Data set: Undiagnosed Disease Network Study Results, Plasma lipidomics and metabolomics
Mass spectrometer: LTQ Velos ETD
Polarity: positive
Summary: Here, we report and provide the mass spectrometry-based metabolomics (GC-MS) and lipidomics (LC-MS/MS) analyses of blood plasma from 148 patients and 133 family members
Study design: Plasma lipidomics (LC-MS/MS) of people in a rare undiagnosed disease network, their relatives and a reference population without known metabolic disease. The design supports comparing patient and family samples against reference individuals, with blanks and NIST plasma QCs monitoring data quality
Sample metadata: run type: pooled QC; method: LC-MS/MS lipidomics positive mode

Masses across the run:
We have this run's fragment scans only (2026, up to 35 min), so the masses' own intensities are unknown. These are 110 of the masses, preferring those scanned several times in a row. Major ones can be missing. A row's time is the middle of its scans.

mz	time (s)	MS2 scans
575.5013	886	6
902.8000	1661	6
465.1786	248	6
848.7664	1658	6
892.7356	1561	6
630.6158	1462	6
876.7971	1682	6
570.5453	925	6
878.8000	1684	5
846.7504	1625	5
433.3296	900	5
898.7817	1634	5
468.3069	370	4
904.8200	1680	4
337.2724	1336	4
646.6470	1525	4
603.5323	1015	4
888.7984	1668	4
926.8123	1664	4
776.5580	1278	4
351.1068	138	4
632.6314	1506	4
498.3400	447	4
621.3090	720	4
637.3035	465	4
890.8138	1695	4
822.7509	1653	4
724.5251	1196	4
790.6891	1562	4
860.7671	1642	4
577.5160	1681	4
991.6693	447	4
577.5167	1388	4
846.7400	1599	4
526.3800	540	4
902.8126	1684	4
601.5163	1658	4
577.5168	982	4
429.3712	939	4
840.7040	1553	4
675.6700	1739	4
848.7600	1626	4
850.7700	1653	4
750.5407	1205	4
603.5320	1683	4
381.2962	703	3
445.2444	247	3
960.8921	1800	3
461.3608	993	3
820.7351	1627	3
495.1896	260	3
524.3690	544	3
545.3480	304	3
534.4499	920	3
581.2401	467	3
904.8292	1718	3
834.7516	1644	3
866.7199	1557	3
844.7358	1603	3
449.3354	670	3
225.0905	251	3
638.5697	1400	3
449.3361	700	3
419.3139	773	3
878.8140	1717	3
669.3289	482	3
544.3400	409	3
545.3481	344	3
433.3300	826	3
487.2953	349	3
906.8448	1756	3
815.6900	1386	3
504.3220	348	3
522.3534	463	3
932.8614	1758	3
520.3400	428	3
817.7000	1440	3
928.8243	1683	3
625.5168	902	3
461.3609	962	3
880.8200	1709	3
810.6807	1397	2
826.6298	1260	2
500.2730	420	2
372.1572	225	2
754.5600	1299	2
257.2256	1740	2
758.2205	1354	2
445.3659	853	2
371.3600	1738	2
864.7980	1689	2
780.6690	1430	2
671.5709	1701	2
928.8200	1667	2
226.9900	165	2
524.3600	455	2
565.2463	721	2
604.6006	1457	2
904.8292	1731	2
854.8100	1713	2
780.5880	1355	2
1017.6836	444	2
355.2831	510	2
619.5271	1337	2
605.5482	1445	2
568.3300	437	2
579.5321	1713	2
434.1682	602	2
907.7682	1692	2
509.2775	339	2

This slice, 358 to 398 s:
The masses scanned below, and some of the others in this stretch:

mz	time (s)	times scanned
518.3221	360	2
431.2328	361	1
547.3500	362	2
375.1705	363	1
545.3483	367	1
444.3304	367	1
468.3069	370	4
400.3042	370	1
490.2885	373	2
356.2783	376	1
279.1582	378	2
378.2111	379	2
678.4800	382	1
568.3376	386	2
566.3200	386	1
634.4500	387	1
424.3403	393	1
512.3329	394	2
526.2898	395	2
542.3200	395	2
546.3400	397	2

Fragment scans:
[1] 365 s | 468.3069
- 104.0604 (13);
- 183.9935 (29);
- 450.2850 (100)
Tentative composition C22H47NO7P+. Some main peaks are unassigned, so the spectrum may be mixed.

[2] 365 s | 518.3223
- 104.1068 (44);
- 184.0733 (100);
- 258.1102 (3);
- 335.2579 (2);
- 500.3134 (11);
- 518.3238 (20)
LPC 18:3, C26H48NO7P, [M+H]+; lysophosphatidylcholine by its class-specific fragments.
Peaks:
104.1068 = C5H14NO+
184.0733 = C5H15NO4P+
500.3134 = C26H47NO6P+
518.3238 = precursor

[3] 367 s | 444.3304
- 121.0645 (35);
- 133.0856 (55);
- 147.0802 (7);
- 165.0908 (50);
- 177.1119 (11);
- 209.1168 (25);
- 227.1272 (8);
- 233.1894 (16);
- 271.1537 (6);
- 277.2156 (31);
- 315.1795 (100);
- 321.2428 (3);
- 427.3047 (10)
[M+NH4]+ of C24H42O6, probably CC(C)(C)CC(C)(C)c1ccc(OCCOCCOCCOCCOCCO)cc1. Estimated probability 0.71.
Peaks:
121.0645 = C8H9O+
147.0802 = C10H11O+
165.0908 = C10H13O2+
209.1168 = C12H17O3+
227.1272 = C12H19O4+
233.1894 = C16H25O+
271.1537 = C14H23O5+
315.1795 = C16H27O6+
427.3047 = C24H43O6+
Structure candidates for C24H42O6 [M+NH4]+, most likely first:
71% CC(C)(C)CC(C)(C)c1ccc(OCCOCCOCCOCCOCCO)cc1
4% CCCCCC(C)(C)c1ccc(OCCOCCOCCOCCOCCO)cc1
25% none of these

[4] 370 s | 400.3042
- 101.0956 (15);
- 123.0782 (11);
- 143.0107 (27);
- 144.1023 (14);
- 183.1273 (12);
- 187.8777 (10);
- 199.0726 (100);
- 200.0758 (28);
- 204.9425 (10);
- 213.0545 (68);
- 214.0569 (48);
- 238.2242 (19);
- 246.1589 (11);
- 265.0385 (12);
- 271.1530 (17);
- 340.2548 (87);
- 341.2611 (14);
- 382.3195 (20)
Tentative composition C22H42NO5+. This scan alone may not settle the call.

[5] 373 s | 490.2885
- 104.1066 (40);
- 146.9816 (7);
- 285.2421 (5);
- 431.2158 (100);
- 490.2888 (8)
[M+Na]+ of LPC 14:0, C22H46NO7P. Estimated probability 0.97.
Peaks:
104.1066 = C5H14NO+
146.9816 = C2H5NaO4P+
285.2421 = C17H33O3+
431.2158 = C19H37NaO7P+
490.2888 = precursor

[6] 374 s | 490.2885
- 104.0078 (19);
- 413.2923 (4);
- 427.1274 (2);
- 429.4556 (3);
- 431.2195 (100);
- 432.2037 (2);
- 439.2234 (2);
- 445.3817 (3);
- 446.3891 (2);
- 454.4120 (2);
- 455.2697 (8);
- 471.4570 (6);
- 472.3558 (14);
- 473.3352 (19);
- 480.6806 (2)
Tentative composition C22H46NNaO7P+.

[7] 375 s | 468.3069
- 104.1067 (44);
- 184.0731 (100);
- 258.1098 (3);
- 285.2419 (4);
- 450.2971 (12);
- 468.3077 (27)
Elutes with scan 5, and together they fit one molecule, C22H46NO7P, as [M+Na]+ there and [M+H]+ here. Fragments are those of a lysophosphatidylcholine. Mass fits LPC 14:0, C22H46NO7P, as [M+H]+. Branching and the place of the chain on the backbone are not determined.
Peaks:
104.1067 = C5H14NO+
184.0731 = C5H15NO4P+
450.2971 = C22H45NO6P+
468.3077 = precursor

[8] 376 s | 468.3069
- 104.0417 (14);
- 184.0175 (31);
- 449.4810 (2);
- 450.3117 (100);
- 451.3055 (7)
Appears at about the same time as scan 5, and together they fit one molecule, C22H46NO7P, as [M+Na]+ there and [M+H]+ here. That would make the ion C22H47NO7P+.

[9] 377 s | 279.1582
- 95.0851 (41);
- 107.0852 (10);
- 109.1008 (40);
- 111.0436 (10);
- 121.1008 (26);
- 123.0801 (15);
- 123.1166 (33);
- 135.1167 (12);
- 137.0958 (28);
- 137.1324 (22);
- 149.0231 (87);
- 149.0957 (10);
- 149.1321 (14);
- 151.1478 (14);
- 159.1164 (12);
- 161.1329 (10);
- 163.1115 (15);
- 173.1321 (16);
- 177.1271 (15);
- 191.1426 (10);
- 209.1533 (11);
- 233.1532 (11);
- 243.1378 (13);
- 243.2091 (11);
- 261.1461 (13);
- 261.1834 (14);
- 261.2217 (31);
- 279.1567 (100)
Ion C16H23O4+, likely [M+H]+ of C16H22O4; structure open. Estimated probability 0.93. Likely class: Benzene and substituted derivatives.
Peaks:
95.0851 = C7H11+
107.0852 = C8H11+
109.1008 = C8H13+
111.0436 = C6H7O2+
121.1008 = C9H13+
123.0801 = C8H11O+
123.1166 = C9H15+
135.1167 = C10H15+
137.0958 = C9H13O+
137.1324 = C10H17+
149.0231 = C8H5O3+
149.0957 = C10H13O+
149.1321 = C11H17+
151.1478 = C11H19+
159.1164 = C12H15+
161.1329 = C12H17+
163.1115 = C11H15O+
173.1321 = C13H17+
177.1271 = C12H17O+
191.1426 = C13H19O+
209.1533 = C13H21O2+
233.1532 = C15H21O2+
243.1378 = C16H19O2+
279.1567 = precursor

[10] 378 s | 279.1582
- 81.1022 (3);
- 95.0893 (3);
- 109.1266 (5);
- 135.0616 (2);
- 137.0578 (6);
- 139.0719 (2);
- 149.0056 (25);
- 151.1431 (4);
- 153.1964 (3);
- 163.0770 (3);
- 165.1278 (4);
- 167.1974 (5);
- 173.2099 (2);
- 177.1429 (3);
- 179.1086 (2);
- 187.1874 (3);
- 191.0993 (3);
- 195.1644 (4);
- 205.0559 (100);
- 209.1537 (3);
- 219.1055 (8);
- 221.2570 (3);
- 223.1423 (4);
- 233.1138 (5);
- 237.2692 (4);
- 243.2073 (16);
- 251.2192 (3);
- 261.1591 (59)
Ion formula C16H23O4+; adduct and structure open. This scan alone may not settle the call. Some main peaks are unassigned, so the spectrum may be mixed.

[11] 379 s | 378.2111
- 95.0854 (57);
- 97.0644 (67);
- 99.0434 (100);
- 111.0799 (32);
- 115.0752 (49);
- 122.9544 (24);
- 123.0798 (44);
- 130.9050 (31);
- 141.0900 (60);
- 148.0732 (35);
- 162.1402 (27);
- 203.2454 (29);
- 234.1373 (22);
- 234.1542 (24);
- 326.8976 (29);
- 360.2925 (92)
By mass alone: 123.0798 C8H11O+, 115.0752 C6H11O2+, 111.0799 C7H11O+, 99.0434 C5H7O2+, 97.0644 C6H9O+, 95.0854 C7H11+.

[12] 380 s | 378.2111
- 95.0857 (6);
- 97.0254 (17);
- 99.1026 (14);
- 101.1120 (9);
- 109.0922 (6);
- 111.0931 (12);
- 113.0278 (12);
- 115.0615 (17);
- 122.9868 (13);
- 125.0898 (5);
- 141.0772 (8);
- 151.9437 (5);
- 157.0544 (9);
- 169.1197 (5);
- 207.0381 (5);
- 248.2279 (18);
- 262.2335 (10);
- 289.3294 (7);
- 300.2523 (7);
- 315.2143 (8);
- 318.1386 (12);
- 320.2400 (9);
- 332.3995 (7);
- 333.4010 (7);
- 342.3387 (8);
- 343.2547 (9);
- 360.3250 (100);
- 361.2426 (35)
By mass alone: 141.0772 C5H9N4O+, 95.0857 C7H11+.

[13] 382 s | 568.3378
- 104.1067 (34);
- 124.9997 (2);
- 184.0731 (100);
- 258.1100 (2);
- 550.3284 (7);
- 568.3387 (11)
Lipid: LPC 22:6 (C30H50NO7P, [M+H]+).
Peaks:
104.1067 = C5H14NO+
184.0731 = C5H15NO4P+
550.3284 = C30H49NO6P+
568.3387 = precursor

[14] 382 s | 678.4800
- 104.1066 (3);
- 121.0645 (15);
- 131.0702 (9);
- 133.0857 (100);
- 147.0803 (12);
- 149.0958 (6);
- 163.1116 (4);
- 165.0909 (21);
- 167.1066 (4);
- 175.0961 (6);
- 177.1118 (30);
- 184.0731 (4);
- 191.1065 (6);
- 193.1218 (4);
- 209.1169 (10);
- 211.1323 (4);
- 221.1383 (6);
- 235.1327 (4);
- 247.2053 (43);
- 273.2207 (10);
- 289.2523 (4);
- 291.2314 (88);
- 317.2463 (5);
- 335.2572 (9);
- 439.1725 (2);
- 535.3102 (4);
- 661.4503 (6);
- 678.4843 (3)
By mass alone: 165.0909 C10H13O2+, 149.0958 C10H13O+, 133.0857 C6H13O3+, 131.0702 C6H11O3+, 121.0645 C8H9O+. Formula candidates: C41H64N3O5+ 0.11.

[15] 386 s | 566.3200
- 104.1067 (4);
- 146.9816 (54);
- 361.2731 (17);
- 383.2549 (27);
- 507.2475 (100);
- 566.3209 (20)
Likely the lipid LPC 20:4 (C28H50NO7P, [M+Na]+). Estimated probability 0.85.
Peaks:
146.9816 = C2H5NaO4P+
361.2731 = C23H37O3+
507.2475 = C25H41NaO7P+
566.3209 = precursor

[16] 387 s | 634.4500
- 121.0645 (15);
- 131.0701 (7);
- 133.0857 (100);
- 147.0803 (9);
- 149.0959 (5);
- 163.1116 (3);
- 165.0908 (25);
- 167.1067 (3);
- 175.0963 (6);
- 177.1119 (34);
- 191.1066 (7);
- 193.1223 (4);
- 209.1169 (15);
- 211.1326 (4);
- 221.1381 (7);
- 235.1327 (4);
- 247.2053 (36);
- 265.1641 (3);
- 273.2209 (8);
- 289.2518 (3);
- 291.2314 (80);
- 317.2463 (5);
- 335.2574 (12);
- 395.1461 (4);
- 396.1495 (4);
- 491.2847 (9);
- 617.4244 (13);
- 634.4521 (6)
Tentatively Nonoxynol-9, CCCCCCCCCc1ccc(OCCOCCOCCOCCOCCOCCOCCOCCOCCO)cc1 (C33H60O10, [M+NH4]+). Estimated probability 0.52.
Peaks:
121.0645 = C8H9O+
131.0701 = C6H11O3+
133.0857 = C6H13O3+
147.0803 = C10H11O+
149.0959 = C10H13O+
165.0908 = C10H13O2+
175.0963 = C8H15O4+
177.1119 = C8H17O4+
191.1066 = C12H15O2+
209.1169 = C12H17O3+
211.1326 = C12H19O3+
221.1381 = C10H21O5+
247.2053 = C17H27O+
273.2209 = C19H29O+
291.2314 = C19H31O2+
317.2463 = C21H33O2+
335.2574 = C21H35O3+
491.2847 = C24H43O10+
617.4244 = C33H61O10+
634.4521 = precursor
Structure candidates for C33H60O10 [M+NH4]+, most likely first:
52% Nonoxynol-9, CCCCCCCCCc1ccc(OCCOCCOCCOCCOCCOCCOCCOCCOCCO)cc1
7% CCC(C)CCC(CC)c1ccc(OCCOCCOCCOCCOCCOCCOCCOCCOCCO)cc1
6% CCC(C)CC(C)(CC)c1ccc(OCCOCCOCCOCCOCCOCCOCCOCCOCCO)cc1
5% CCCCCCC(C)(C)c1ccc(OCCOCCOCCOCCOCCOCCOCCOCCOCCO)cc1
30% none of these

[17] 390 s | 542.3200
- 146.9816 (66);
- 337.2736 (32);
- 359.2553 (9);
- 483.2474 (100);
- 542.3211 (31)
Ion C26H50NNaO7P+, likely [M+Na]+ of C26H50NO7P; structure open. Estimated probability 0.96.
Peaks:
146.9816 = C2H5NaO4P+
337.2736 = C21H37O3+
359.2553 = C21H36NaO3+
483.2474 = C23H41NaO7P+
542.3211 = precursor

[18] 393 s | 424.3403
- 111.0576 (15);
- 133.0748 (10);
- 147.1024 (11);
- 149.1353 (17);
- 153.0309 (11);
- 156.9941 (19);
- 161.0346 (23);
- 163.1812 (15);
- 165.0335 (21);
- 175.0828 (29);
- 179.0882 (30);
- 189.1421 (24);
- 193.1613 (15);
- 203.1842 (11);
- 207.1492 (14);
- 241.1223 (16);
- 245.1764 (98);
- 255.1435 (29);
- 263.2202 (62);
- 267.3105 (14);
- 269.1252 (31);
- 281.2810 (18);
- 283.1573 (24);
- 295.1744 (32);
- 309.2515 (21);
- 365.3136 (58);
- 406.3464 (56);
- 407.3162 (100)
Tentative composition C25H46NO4+.

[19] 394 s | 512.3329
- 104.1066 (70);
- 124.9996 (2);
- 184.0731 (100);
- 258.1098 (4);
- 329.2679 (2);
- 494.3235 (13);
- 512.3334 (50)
A weak lead: LPC 16:0;O, C24H50NO8P, [M+H]+. Estimated probability 0.99.
Peaks:
104.1066 = C5H14NO+
184.0731 = C5H15NO4P+
258.1098 = C8H21NO6P+
494.3235 = C24H49NO7P+
512.3334 = precursor

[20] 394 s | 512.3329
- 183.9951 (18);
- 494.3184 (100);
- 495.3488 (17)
Tentative composition C24H51NO8P+. This ion alone may not settle the call.

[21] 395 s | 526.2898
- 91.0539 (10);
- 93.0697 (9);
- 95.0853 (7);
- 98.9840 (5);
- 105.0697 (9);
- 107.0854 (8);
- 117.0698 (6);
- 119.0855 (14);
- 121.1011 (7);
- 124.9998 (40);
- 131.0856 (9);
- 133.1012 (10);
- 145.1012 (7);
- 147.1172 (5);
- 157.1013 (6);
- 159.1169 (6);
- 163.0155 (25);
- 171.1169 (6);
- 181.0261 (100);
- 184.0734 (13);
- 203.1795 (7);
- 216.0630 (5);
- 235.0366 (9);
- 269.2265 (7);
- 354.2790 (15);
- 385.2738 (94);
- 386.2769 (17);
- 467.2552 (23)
Ion formula C27H45NO7P+; adduct and structure open. Estimated probability 1.00.
Peaks:
91.0539 = C7H7+
93.0697 = C7H9+
95.0853 = C7H11+
98.9840 = H4O4P+
105.0697 = C8H9+
107.0854 = C8H11+
117.0698 = C9H9+
119.0855 = C9H11+
121.1011 = C9H13+
124.9998 = C2H6O4P+
131.0856 = C10H11+
133.1012 = C10H13+
145.1012 = C11H13+
147.1172 = C11H15+
157.1013 = C12H13+
159.1169 = C12H15+
163.0155 = C5H8O4P+
171.1169 = C13H15+
181.0261 = C5H10O5P+
184.0734 = C5H15NO4P+
203.1795 = C15H23+
216.0630 = C5H15NO6P+
235.0366 = C8H12O6P+
269.2265 = C20H29+
354.2790 = C24H36NO+
385.2738 = C25H37O3+
467.2552 = C25H40O6P+

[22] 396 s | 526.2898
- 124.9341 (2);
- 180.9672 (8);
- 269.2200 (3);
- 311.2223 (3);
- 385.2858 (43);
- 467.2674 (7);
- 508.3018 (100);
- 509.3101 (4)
Ion formula C30H36N7O2+; adduct and structure open. This scan alone may not settle the call. Some main peaks are unassigned, so the spectrum may be mixed.

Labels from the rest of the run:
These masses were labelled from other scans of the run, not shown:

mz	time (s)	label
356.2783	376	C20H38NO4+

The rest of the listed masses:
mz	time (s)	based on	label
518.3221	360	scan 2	LPC 18:3, C26H48NO7P [M+H]+
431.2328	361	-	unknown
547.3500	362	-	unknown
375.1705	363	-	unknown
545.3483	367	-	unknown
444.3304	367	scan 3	likely CC(C)(C)CC(C)(C)c1ccc(OCCOCCOCCOCCOCCO)cc1, C24H42O6 [M+NH4]+, usually a lab contaminant
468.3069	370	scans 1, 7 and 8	LPC 14:0, C22H46NO7P [M+H]+
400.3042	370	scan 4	tentatively C22H42NO5+
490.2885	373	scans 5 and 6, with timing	probably [M+Na]+ of the molecule that gives 468.3069 (LPC 14:0)
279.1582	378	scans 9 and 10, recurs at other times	probably C16H22O4 [M+H]+ (perhaps background, or a peak's tail)
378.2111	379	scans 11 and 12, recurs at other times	unknown (perhaps background, or a peak's tail)
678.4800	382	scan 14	unknown
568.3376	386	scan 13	LPC 22:6, C30H50NO7P [M+H]+
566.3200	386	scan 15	likely LPC 20:4, C28H50NO7P [M+Na]+
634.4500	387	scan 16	tentatively Nonoxynol-9, C33H60O10 [M+NH4]+, usually a lab contaminant
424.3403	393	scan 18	tentatively C25H46NO4+
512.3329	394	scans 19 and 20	tentatively LPC 16:0;O, C24H50NO8P [M+H]+
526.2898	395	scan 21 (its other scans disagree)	C27H45NO7P+
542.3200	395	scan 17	probably C26H50NO7P [M+Na]+
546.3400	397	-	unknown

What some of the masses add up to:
- At 370 s, 2 masses probably come from one molecule, LPC 14:0 (C22H46NO7P): 468.3069 [M+H]+ and 490.2885 [M+Na]+.